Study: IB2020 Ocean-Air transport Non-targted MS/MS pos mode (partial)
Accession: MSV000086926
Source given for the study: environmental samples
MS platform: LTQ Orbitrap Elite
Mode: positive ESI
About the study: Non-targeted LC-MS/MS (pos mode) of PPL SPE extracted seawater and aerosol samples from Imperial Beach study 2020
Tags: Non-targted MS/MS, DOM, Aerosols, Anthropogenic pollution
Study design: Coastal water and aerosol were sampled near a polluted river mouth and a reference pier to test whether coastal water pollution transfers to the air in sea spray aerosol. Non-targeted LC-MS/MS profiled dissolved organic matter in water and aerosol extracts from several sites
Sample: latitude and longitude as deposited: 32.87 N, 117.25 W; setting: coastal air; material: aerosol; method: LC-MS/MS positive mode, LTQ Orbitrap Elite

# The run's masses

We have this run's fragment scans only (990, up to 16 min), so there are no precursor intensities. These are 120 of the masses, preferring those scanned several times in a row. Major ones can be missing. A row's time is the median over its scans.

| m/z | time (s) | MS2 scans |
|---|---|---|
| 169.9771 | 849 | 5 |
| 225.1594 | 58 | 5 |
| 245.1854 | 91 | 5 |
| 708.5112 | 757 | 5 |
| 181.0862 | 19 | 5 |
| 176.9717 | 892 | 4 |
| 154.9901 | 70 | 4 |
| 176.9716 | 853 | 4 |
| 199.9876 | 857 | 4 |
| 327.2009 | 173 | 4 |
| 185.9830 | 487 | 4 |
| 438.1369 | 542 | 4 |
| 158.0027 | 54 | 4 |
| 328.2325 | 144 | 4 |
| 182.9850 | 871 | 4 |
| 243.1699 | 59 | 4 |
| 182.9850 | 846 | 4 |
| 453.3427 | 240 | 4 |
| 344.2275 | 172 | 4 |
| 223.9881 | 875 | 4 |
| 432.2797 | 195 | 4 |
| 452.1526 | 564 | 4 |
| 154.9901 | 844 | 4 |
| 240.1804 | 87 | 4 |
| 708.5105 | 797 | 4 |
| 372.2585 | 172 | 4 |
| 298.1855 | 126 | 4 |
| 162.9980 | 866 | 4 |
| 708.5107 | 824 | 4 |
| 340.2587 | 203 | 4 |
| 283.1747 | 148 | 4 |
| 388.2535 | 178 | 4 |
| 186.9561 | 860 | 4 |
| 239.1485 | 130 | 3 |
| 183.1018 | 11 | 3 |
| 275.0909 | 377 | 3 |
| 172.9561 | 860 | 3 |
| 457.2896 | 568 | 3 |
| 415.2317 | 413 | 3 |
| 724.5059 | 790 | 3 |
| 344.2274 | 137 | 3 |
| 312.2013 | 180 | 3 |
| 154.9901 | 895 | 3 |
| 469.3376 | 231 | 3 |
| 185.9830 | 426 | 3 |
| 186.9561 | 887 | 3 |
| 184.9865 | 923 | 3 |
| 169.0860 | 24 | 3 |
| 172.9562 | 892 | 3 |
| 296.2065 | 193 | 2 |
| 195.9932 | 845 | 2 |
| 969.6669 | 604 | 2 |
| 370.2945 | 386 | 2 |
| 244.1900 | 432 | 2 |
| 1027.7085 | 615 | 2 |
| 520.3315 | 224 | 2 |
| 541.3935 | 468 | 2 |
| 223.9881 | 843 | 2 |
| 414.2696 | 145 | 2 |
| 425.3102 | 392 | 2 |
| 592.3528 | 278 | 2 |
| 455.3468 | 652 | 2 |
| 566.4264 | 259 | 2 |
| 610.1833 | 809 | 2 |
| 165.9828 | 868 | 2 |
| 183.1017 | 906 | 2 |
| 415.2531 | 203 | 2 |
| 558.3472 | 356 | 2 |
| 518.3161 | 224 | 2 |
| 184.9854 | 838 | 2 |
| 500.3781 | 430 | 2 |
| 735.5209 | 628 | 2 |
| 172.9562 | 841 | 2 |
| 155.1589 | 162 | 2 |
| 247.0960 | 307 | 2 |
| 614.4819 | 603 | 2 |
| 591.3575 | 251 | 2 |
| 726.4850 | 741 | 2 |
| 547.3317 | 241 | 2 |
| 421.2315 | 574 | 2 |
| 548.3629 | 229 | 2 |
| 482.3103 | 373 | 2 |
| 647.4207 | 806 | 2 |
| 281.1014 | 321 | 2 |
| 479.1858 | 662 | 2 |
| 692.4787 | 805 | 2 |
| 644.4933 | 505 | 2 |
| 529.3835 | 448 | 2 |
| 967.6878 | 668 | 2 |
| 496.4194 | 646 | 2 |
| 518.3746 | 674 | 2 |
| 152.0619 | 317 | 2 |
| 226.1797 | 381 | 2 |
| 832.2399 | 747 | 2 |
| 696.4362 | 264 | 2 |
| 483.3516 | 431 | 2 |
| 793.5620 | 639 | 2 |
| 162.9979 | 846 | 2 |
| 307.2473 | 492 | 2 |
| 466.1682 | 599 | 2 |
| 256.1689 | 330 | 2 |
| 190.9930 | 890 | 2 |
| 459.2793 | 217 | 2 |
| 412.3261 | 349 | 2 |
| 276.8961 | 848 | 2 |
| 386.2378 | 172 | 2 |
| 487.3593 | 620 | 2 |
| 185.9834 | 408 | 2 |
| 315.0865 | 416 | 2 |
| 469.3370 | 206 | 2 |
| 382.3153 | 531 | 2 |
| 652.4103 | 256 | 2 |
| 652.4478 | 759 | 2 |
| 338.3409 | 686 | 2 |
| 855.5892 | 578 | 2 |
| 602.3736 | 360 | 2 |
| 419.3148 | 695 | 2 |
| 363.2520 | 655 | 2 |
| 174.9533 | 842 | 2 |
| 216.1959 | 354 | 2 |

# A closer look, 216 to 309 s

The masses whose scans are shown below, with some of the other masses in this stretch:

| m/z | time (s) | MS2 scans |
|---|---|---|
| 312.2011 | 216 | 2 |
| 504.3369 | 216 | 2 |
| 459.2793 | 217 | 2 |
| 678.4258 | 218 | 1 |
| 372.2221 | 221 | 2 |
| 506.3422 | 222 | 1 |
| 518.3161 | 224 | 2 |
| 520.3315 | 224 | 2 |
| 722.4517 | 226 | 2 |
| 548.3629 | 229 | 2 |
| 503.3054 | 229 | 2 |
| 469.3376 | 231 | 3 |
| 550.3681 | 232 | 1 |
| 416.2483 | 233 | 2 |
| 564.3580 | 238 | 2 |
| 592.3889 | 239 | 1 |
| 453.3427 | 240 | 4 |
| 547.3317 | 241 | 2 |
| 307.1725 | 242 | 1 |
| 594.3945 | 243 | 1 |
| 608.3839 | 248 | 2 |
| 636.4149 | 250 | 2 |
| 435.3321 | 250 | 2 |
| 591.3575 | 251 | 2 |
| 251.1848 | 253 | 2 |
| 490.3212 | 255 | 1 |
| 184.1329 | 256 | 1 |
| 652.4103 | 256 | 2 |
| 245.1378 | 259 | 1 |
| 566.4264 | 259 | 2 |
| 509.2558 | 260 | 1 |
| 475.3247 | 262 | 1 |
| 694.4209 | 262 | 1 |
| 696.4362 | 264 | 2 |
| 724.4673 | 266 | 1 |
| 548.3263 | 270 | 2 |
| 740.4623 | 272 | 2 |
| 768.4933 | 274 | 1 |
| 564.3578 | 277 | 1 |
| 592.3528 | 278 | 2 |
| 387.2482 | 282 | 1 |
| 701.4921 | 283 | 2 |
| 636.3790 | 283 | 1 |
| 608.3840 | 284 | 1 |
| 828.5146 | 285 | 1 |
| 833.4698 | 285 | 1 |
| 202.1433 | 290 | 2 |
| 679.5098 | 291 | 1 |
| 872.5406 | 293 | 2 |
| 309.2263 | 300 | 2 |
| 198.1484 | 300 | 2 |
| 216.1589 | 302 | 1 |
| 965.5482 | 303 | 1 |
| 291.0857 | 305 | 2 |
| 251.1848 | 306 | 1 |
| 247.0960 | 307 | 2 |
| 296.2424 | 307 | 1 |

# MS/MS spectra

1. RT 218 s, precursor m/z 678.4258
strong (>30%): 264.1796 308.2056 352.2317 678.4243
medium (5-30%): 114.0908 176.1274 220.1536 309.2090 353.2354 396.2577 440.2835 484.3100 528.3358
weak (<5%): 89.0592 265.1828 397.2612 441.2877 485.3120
Fragments with one fitting formula: 114.0908 C6H12NO+, 89.0592 C4H9O2+.

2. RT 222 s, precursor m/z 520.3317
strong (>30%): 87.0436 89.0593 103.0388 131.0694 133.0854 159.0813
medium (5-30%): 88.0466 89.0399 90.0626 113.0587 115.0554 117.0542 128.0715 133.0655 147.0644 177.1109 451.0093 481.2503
Likely undecaethylene glycol, OCCOCCOCCOCCOCCOCCOCCOCCOCCOCCOCCO (C22H46O12, [M+NH4]+). Likely class: Organooxygen compounds.
Possible structures for C22H46O12 [M+NH4]+ (probability):
  0.83 undecaethylene glycol, OCCOCCOCCOCCOCCOCCOCCOCCOCCOCCOCCO
  0.06 CCOC(O)COCCOCCOCCOCCOCCOCCOCCOCCOCCO
  0.11 none of these
Assigned peaks:
  177.1109 = C8H17O4+ from *CCOCCOCCOCCO
  147.0644 = C6H11O4+
  133.0854 = C6H13O3+ from *CCOCCOCCO
  131.0694 = C6H11O3+
  117.0542 = C5H9O3+
  113.0587 = C6H9O2+
  103.0388 = C4H7O3+
  89.0593 = C4H9O2+ from *CCOCCO
  87.0436 = C4H7O2+

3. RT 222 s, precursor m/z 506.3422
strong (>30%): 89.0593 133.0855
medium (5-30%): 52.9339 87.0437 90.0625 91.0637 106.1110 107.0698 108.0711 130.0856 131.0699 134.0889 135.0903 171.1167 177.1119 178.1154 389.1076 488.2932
Fragments with one fitting formula: 171.1167 C13H15+, 133.0855 C6H13O3+, 131.0699 C6H11O3+, 130.0856 C6H12NO2+, 107.0698 C4H11O3+, 89.0593 C4H9O2+, 87.0437 C4H7O2+.

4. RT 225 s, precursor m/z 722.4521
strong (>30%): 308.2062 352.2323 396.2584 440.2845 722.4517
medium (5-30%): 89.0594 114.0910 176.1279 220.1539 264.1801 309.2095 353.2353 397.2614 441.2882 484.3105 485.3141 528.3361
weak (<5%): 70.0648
Fragments with one fitting formula: 114.0910 C6H12NO+, 89.0594 C4H9O2+.

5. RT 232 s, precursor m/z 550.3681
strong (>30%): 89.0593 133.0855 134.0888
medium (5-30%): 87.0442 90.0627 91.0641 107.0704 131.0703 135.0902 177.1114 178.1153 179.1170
Tentative composition C24H54NO12+. The selected precursor is its M+2 isotope peak.

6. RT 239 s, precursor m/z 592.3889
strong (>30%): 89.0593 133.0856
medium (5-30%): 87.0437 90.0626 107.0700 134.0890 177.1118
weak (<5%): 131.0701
C26H58NO13+; most likely C26H54O13 as [M+NH4]+. No structure assigned. Likely class: Organooxygen compounds.
Possible structures for C26H54O13 [M+NH4]+ (probability):
  0.43 CCOCCOCCOCCOCCOCCOCCOCCOCCOCCOCCOCCOCCO
  0.05 OCCOCCOCCOCCOCCOCCCCOCCOCCOCCOCCOCCOCCO
  0.52 none of these
Assigned peaks:
  177.1118 = C8H17O4+
  133.0856 = C6H13O3+
  131.0701 = C6H11O3+
  107.0700 = C4H11O3+
  89.0593 = C4H9O2+
  87.0437 = C4H7O2+

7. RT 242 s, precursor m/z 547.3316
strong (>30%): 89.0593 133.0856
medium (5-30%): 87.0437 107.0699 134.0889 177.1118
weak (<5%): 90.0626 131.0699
Likely dodecaethylene glycol, OCCOCCOCCOCCOCCOCCOCCOCCOCCOCCOCCOCCO (C24H50O13, [M+H]+). Likely class: Organooxygen compounds.
Possible structures for C24H50O13 [M+H]+ (probability):
  0.84 dodecaethylene glycol, OCCOCCOCCOCCOCCOCCOCCOCCOCCOCCOCCOCCO
  0.16 none of these
Assigned peaks:
  177.1118 = C8H17O4+ from *CCOCCOCCOCCO
  133.0856 = C6H13O3+ from *CCOCCOCCO
  131.0699 = C6H11O3+
  107.0699 = C4H11O3+ from *OCCOCCO
  89.0593 = C4H9O2+ from *CCOCCO
  87.0437 = C4H7O2+

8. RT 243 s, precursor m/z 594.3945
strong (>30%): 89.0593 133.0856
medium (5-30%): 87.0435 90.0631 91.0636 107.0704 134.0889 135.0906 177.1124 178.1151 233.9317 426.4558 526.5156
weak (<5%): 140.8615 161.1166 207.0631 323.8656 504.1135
Fragments with one fitting formula: 133.0856 C6H13O3+, 107.0704 C4H11O3+, 89.0593 C4H9O2+, 87.0435 C4H7O2+.

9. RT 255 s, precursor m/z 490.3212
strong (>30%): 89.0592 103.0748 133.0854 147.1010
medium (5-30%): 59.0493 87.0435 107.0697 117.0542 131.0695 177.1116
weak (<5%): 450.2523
Likely COCCOCCOCCOCCOCCOCCOCCOCCOCCOCCO (C21H44O11, [M+NH4]+). Likely class: Organooxygen compounds.
Possible structures for C21H44O11 [M+NH4]+ (probability):
  0.75 COCCOCCOCCOCCOCCOCCOCCOCCOCCOCCO
  0.25 none of these
Assigned peaks:
  177.1116 = C8H17O4+
  147.1010 = C7H15O3+ from *CCOCCOCCOC
  133.0854 = C6H13O3+
  131.0695 = C6H11O3+
  117.0542 = C5H9O3+
  107.0697 = C4H11O3+ from *OCCOCCO
  103.0748 = C5H11O2+ from *CCOCCOC
  89.0592 = C4H9O2+
  87.0435 = C4H7O2+
  59.0493 = C3H7O+

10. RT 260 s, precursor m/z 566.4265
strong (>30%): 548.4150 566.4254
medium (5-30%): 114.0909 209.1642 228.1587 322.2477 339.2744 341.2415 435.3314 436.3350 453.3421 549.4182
C30H56N5O5+; most likely C30H55N5O5 as [M+H]+. No structure assigned.
Possible structures for C30H55N5O5 [M+H]+ (probability):
  0.45 O=C1CCCCCNC(=O)CCCCCNC(=O)CCCCCNC(=O)CCCCCNC(=O)CCCCCN1
  0.55 none of these
Assigned peaks:
  566.4254 = precursor
  548.4150 = C30H54N5O4+ (loss of H2O)
  453.3421 = C24H45N4O4+
  435.3314 = C24H43N4O3+
  341.2415 = C18H33N2O4+
  339.2744 = C18H35N4O2+
  322.2477 = C18H32N3O2+
  228.1587 = C12H22NO3+
  209.1642 = C12H21N2O+
  114.0909 = C6H12NO+

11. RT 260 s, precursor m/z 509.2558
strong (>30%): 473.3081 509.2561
Composition C21H42NaO12+; not identified further. This ion alone may not settle the call.

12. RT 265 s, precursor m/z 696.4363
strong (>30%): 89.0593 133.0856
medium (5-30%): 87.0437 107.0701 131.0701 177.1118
Likely HO-PEG15-OH, OCCOCCOCCOCCOCCOCCOCCOCCOCCOCCOCCOCCOCCOCCOCCO (C30H62O16, [M+NH4]+). Likely class: Organooxygen compounds.
Possible structures for C30H62O16 [M+NH4]+ (probability):
  0.89 HO-PEG15-OH, OCCOCCOCCOCCOCCOCCOCCOCCOCCOCCOCCOCCOCCOCCOCCO
  0.11 none of these
Assigned peaks:
  177.1118 = C8H17O4+ from *CCOCCOCCOCCO
  133.0856 = C6H13O3+ from *CCOCCOCCO
  131.0701 = C6H11O3+
  107.0701 = C4H11O3+ from *OCCOCCO
  89.0593 = C4H9O2+ from *CCOCCO
  87.0437 = C4H7O2+

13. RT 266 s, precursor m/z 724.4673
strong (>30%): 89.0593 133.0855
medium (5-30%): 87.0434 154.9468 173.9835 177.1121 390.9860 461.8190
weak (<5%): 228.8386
Tentative composition C32H70NO16+.
Possible structures for C32H66O16 [M+NH4]+ (probability):
  0.11 OCCOCCOCCOCCOCCOCCOCCOCCCCOCCOCCOCCOCCOCCOCCOCCO (in silico)
  0.04 CCOCCOCCOCCOCCOCCOCCOCCOCCOCCOCCOCCOCCOCCOCCOCCO
  0.85 none of these
Assigned peaks:
  177.1121 = C8H17O4+
  133.0855 = C6H13O3+
  89.0593 = C4H9O2+
  87.0434 = C4H7O2+

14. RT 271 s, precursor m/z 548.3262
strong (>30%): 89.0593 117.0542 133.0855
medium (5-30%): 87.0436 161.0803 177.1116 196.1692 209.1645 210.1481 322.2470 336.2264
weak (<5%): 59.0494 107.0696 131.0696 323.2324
Likely COC(=O)COCCOCCOCCOCCOCCOCCOCCOCCOCCOCCO (C23H46O13, [M+NH4]+). Likely class: Carboxylic acids and derivatives.
Possible structures for C23H46O13 [M+NH4]+ (probability):
  0.72 COC(=O)COCCOCCOCCOCCOCCOCCOCCOCCOCCOCCO
  0.04 O=C(O)CCOCCOCCOCCOCCOCCOCCOCCOCCOCCOCCO
  0.24 none of these
Assigned peaks:
  210.1481 = C12H20NO2+
  196.1692 = C12H22NO+
  177.1116 = C8H17O4+ from *CCOCCOCCOCCO
  161.0803 = C7H13O4+
  133.0855 = C6H13O3+ from *CCOCCOCCO
  131.0696 = C6H11O3+
  117.0542 = C5H9O3+
  107.0696 = C4H11O3+
  89.0593 = C4H9O2+ from *CCOCCO
  87.0436 = C4H7O2+
  59.0494 = C3H7O+

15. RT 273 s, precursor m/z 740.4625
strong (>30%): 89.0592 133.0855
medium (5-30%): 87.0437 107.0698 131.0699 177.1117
Likely HO-PEG16-OH, OCCOCCOCCOCCOCCOCCOCCOCCOCCOCCOCCOCCOCCOCCOCCOCCO (C32H66O17, [M+NH4]+). Likely class: Organooxygen compounds.
Possible structures for C32H66O17 [M+NH4]+ (probability):
  0.83 HO-PEG16-OH, OCCOCCOCCOCCOCCOCCOCCOCCOCCOCCOCCOCCOCCOCCOCCOCCO
  0.17 none of these
Assigned peaks:
  177.1117 = C8H17O4+ from *CCOCCOCCOCCO
  133.0855 = C6H13O3+ from *CCOCCOCCO
  131.0699 = C6H11O3+
  107.0698 = C4H11O3+ from *OCCOCCO
  89.0592 = C4H9O2+ from *CCOCCO
  87.0437 = C4H7O2+

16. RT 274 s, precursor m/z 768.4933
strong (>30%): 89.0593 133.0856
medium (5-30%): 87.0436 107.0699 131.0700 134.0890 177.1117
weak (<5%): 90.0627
C34H74NO17+; most likely C34H70O17 as [M+NH4]+. No structure assigned. Likely class: Organooxygen compounds.
Possible structures for C34H70O17 [M+NH4]+ (probability):
  0.07 CCC(CO)(COCCOCCOCCOCCOCCOCCOCCO)COCCOCCOCCOCCOCCOCCOCCO (in silico)
  0.04 CCC(COCCOCCOCCOCCO)(COCCOCCOCCOCCOCCO)COCCOCCOCCOCCOCCO (in silico)
  0.89 none of these
Assigned peaks:
  177.1117 = C8H17O4+
  133.0856 = C6H13O3+
  131.0700 = C6H11O3+
  107.0699 = C4H11O3+
  89.0593 = C4H9O2+
  87.0436 = C4H7O2+

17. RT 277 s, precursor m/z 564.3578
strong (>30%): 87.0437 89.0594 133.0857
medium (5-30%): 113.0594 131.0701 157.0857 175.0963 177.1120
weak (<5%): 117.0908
Likely dodecaethylene glycol, OCCOCCOCCOCCOCCOCCOCCOCCOCCOCCOCCOCCO (C24H50O13, [M+NH4]+). Likely class: Organooxygen compounds.
Possible structures for C24H50O13 [M+NH4]+ (probability):
  0.86 dodecaethylene glycol, OCCOCCOCCOCCOCCOCCOCCOCCOCCOCCOCCOCCO
  0.14 none of these
Assigned peaks:
  177.1120 = C8H17O4+ from *CCOCCOCCOCCO
  175.0963 = C8H15O4+
  157.0857 = C8H13O3+
  133.0857 = C6H13O3+ from *CCOCCOCCO
  131.0701 = C6H11O3+
  117.0908 = C6H13O2+
  113.0594 = C6H9O2+
  89.0594 = C4H9O2+ from *CCOCCO
  87.0437 = C4H7O2+

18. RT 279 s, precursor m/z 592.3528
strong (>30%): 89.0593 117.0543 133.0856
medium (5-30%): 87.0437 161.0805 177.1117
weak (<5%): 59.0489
Likely COC(=O)COCCOCCOCCOCCOCCOCCOCCOCCOCCOCCOCCO (C25H50O14, [M+NH4]+). Likely class: Carboxylic acids and derivatives.
Possible structures for C25H50O14 [M+NH4]+ (probability):
  0.74 COC(=O)COCCOCCOCCOCCOCCOCCOCCOCCOCCOCCOCCO
  0.26 none of these
Assigned peaks:
  177.1117 = C8H17O4+ from *CCOCCOCCOCCO
  161.0805 = C7H13O4+
  133.0856 = C6H13O3+ from *CCOCCOCCO
  117.0543 = C5H9O3+
  89.0593 = C4H9O2+ from *CCOCCO
  87.0437 = C4H7O2+
  59.0489 = C3H7O+

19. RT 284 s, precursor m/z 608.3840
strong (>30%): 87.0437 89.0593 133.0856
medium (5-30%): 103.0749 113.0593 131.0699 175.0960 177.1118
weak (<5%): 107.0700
Likely HO-PEG13-OH, OCCOCCOCCOCCOCCOCCOCCOCCOCCOCCOCCOCCOCCO (C26H54O14, [M+NH4]+). Likely class: Organooxygen compounds.
Possible structures for C26H54O14 [M+NH4]+ (probability):
  0.78 HO-PEG13-OH, OCCOCCOCCOCCOCCOCCOCCOCCOCCOCCOCCOCCOCCO
  0.22 none of these
Assigned peaks:
  177.1118 = C8H17O4+ from *CCOCCOCCOCCO
  175.0960 = C8H15O4+
  133.0856 = C6H13O3+ from *CCOCCOCCO
  131.0699 = C6H11O3+
  113.0593 = C6H9O2+
  107.0700 = C4H11O3+ from *OCCOCCO
  103.0749 = C5H11O2+
  89.0593 = C4H9O2+ from *CCOCCO
  87.0437 = C4H7O2+

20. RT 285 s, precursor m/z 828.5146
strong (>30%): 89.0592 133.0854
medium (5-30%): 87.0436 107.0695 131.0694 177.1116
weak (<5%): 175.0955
Likely OCCOCCOCCOCCOCCOCCOCCOCCOCCOCCOCCOCCOCCOCCOCCOCCOCCOCCO (C36H74O19, [M+NH4]+). Likely class: Organooxygen compounds.
Possible structures for C36H74O19 [M+NH4]+ (probability):
  0.70 OCCOCCOCCOCCOCCOCCOCCOCCOCCOCCOCCOCCOCCOCCOCCOCCOCCOCCO
  0.30 none of these
Assigned peaks:
  177.1116 = C8H17O4+ from *CCOCCOCCOCCO
  175.0955 = C8H15O4+
  133.0854 = C6H13O3+ from *CCOCCOCCO
  131.0694 = C6H11O3+
  107.0695 = C4H11O3+ from *OCCOCCO
  89.0592 = C4H9O2+ from *CCOCCO
  87.0436 = C4H7O2+

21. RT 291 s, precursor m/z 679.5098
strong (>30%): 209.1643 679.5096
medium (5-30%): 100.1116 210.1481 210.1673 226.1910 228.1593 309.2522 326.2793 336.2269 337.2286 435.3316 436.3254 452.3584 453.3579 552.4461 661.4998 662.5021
Tentatively O=C1CCCCC(=O)NCCCCCCNC(=O)CCCCC(=O)NCCCCCCNC(=O)CCCCC(=O)NCCCCCCN1 (C36H66N6O6, [M+H]+).
Possible structures for C36H66N6O6 [M+H]+ (probability):
  0.57 O=C1CCCCC(=O)NCCCCCCNC(=O)CCCCC(=O)NCCCCCCNC(=O)CCCCC(=O)NCCCCCCN1
  0.43 none of these
Assigned peaks:
  679.5096 = precursor
  661.4998 = C36H65N6O5+ (loss of H2O)
  552.4461 = C30H58N5O4+
  453.3579 = C30H47NO2+•
  452.3584 = C24H46N5O3+
  435.3316 = C24H43N4O3+
  336.2269 = C18H30N3O3+
  326.2793 = C18H36N3O2+
  309.2522 = C18H33N2O2+
  228.1593 = C12H22NO3+
  226.1910 = C12H24N3O+
  210.1481 = C12H20NO2+
  209.1643 = C12H21N2O+
  100.1116 = C6H14N+

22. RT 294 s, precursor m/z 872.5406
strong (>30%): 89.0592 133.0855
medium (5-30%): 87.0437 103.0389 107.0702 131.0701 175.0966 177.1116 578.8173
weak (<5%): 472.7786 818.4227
Likely OCCOCCOCCOCCOCCOCCOCCOCCOCCOCCOCCOCCOCCOCCOCCOCCOCCOCCOCCO (C38H78O20, [M+NH4]+). Likely class: Organooxygen compounds.
Possible structures for C38H78O20 [M+NH4]+ (probability):
  0.72 OCCOCCOCCOCCOCCOCCOCCOCCOCCOCCOCCOCCOCCOCCOCCOCCOCCOCCOCCO
  0.28 none of these
Assigned peaks:
  177.1116 = C8H17O4+ from *CCOCCOCCOCCO
  175.0966 = C8H15O4+
  133.0855 = C6H13O3+ from *CCOCCOCCO
  131.0701 = C6H11O3+
  107.0702 = C4H11O3+ from *OCCOCCO
  103.0389 = C4H7O3+
  89.0592 = C4H9O2+ from *CCOCCO
  87.0437 = C4H7O2+

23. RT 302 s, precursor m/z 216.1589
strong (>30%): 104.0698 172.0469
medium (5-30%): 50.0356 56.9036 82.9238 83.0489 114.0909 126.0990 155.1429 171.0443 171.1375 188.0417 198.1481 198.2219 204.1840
C11H22NO3+; most likely C11H21NO3 as [M+H]+. No structure assigned.

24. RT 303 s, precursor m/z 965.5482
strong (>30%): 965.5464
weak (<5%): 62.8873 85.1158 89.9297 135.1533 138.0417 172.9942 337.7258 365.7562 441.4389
Tentative composition C42H86NaO22+. This ion alone may not settle the call.

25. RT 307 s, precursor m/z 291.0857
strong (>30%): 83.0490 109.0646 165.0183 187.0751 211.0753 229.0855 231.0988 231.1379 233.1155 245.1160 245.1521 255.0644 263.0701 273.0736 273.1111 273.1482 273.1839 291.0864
C15H15O6+; most likely C15H14O6 as [M+H]+. No structure assigned.
Assigned peaks:
  291.0864 = precursor
  255.0644 = C15H11O4+ (loss of 2 H2O)
  229.0855 = C14H13O3+ (loss of CH2O3)
  211.0753 = C14H11O2+ (loss of CH4O4)
  187.0751 = C12H11O2+
  165.0183 = C8H5O4+
  109.0646 = C7H9O+
  83.0490 = C5H7O+

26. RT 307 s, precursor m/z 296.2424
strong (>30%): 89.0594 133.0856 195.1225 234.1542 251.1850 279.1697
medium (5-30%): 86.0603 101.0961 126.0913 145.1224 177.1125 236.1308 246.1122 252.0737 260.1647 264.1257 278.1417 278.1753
Tentative composition C14H34NO5+.
Assigned peaks:
  251.1850 = C12H27O5+ (loss of C2H7N)
  195.1225 = C8H19O5+
  145.1224 = C8H17O2+
  133.0856 = C6H13O3+
  126.0913 = C7H12NO+
  101.0961 = C6H13O+
  89.0594 = C4H9O2+
  86.0603 = C4H8NO+

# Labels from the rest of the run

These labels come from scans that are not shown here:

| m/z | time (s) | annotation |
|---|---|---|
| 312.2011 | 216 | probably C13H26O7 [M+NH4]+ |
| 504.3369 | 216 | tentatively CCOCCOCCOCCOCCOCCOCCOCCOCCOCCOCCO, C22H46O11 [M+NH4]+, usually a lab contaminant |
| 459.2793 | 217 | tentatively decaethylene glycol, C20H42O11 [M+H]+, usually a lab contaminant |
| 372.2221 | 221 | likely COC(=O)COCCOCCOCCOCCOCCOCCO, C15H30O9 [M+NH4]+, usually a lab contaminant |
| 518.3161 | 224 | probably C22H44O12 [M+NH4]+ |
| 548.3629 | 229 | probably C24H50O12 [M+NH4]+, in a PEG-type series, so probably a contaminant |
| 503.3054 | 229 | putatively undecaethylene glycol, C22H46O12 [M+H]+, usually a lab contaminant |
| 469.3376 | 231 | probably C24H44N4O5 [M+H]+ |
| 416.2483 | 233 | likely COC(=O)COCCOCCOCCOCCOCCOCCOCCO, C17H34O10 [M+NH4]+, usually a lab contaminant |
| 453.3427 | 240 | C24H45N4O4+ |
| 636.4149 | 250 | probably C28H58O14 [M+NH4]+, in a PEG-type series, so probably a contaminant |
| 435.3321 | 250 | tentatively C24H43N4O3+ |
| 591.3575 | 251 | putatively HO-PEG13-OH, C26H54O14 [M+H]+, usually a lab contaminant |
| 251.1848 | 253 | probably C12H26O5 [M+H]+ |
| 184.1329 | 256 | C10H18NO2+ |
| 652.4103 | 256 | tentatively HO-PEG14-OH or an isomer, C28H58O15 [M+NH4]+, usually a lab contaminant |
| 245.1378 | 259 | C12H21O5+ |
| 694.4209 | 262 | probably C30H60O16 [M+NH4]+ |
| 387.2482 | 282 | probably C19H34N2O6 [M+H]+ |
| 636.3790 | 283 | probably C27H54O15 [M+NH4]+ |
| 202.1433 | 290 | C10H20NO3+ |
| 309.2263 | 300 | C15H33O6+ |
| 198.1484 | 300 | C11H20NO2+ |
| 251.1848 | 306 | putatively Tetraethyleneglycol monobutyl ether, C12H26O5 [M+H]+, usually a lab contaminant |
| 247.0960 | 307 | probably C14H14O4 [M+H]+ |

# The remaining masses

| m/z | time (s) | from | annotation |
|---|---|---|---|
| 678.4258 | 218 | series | probably a PEG-type polymer or detergent, one of a series 44.026 Da apart in neutral mass |
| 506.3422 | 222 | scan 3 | no label |
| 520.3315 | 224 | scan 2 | likely undecaethylene glycol, C22H46O12 [M+NH4]+, usually a lab contaminant |
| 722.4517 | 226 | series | probably a PEG-type polymer or detergent, one of a series 44.026 Da apart in neutral mass |
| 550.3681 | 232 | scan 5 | perhaps an isotope peak of C24H54NO12+ |
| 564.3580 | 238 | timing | probably [M+NH4]+ of the molecule that gives 547.3317 (likely dodecaethylene glycol), usually a lab contaminant |
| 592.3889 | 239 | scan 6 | probably C26H54O13 [M+NH4]+, in a PEG-type series, so probably a contaminant |
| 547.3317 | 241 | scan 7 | likely dodecaethylene glycol, C24H50O13 [M+H]+, usually a lab contaminant |
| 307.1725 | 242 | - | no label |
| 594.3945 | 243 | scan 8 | no label |
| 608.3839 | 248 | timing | probably [M+NH4]+ of the molecule that gives 591.3575 (putatively HO-PEG13-OH), usually a lab contaminant |
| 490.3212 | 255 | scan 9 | likely COCCOCCOCCOCCOCCOCCOCCOCCOCCOCCO, C21H44O11 [M+NH4]+, usually a lab contaminant |
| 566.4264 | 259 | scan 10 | probably C30H55N5O5 [M+H]+ |
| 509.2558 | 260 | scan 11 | probably C21H42NaO12+ |
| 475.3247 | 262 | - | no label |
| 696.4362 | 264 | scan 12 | likely HO-PEG15-OH, C30H62O16 [M+NH4]+, usually a lab contaminant |
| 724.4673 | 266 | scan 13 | tentatively C32H70NO16+ |
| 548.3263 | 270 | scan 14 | likely COC(=O)COCCOCCOCCOCCOCCOCCOCCOCCOCCOCCO, C23H46O13 [M+NH4]+, usually a lab contaminant |
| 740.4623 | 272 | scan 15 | likely HO-PEG16-OH, C32H66O17 [M+NH4]+, usually a lab contaminant |
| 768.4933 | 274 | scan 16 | probably C34H70O17 [M+NH4]+ |
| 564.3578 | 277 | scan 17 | likely dodecaethylene glycol, C24H50O13 [M+NH4]+, usually a lab contaminant |
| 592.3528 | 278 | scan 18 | likely COC(=O)COCCOCCOCCOCCOCCOCCOCCOCCOCCOCCOCCO, C25H50O14 [M+NH4]+, usually a lab contaminant |
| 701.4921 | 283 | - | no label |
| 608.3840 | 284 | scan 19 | likely HO-PEG13-OH, C26H54O14 [M+NH4]+, usually a lab contaminant |
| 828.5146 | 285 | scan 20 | likely OCCOCCOCCOCCOCCOCCOCCOCCOCCOCCOCCOCCOCCOCCOCCOCCOCCOCCO, C36H74O19 [M+NH4]+, usually a lab contaminant |
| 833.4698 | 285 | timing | probably [M+Na]+ of the molecule that gives 828.5146 (C36H74O19), usually a lab contaminant |
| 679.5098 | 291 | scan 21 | tentatively O=C1CCCCC(=O)NCCCCCCNC(=O)CCCCC(=O)NCCCCCCNC(=O)CCCCC(=O)NCCCCCCN1, C36H66N6O6 [M+H]+, usually a lab contaminant |
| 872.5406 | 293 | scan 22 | likely OCCOCCOCCOCCOCCOCCOCCOCCOCCOCCOCCOCCOCCOCCOCCOCCOCCOCCOCCO, C38H78O20 [M+NH4]+, usually a lab contaminant |
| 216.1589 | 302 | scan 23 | probably C11H21NO3 [M+H]+ |
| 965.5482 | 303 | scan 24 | tentatively C42H86NaO22+ |
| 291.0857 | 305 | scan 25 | probably C15H14O6 [M+H]+ |
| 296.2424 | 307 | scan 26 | tentatively C14H34NO5+ |

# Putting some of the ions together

- At 241 s, 2 masses probably come from one molecule, likely dodecaethylene glycol (C24H50O13), usually a lab contaminant: 547.3317 [M+H]+ and 564.3580 [M+NH4]+.
- At 251 s, 2 masses probably come from one molecule, putatively HO-PEG13-OH (C26H54O14), usually a lab contaminant: 591.3575 [M+H]+ and 608.3839 [M+NH4]+.
- At 285 s, 2 masses probably come from one molecule, likely OCCOCCOCCOCCOCCOCCOCCOCCOCCOCCOCCOCCOCCOCCOCCOCCOCCOCCO (C36H74O19), usually a lab contaminant: 828.5146 [M+NH4]+ and 833.4698 [M+Na]+.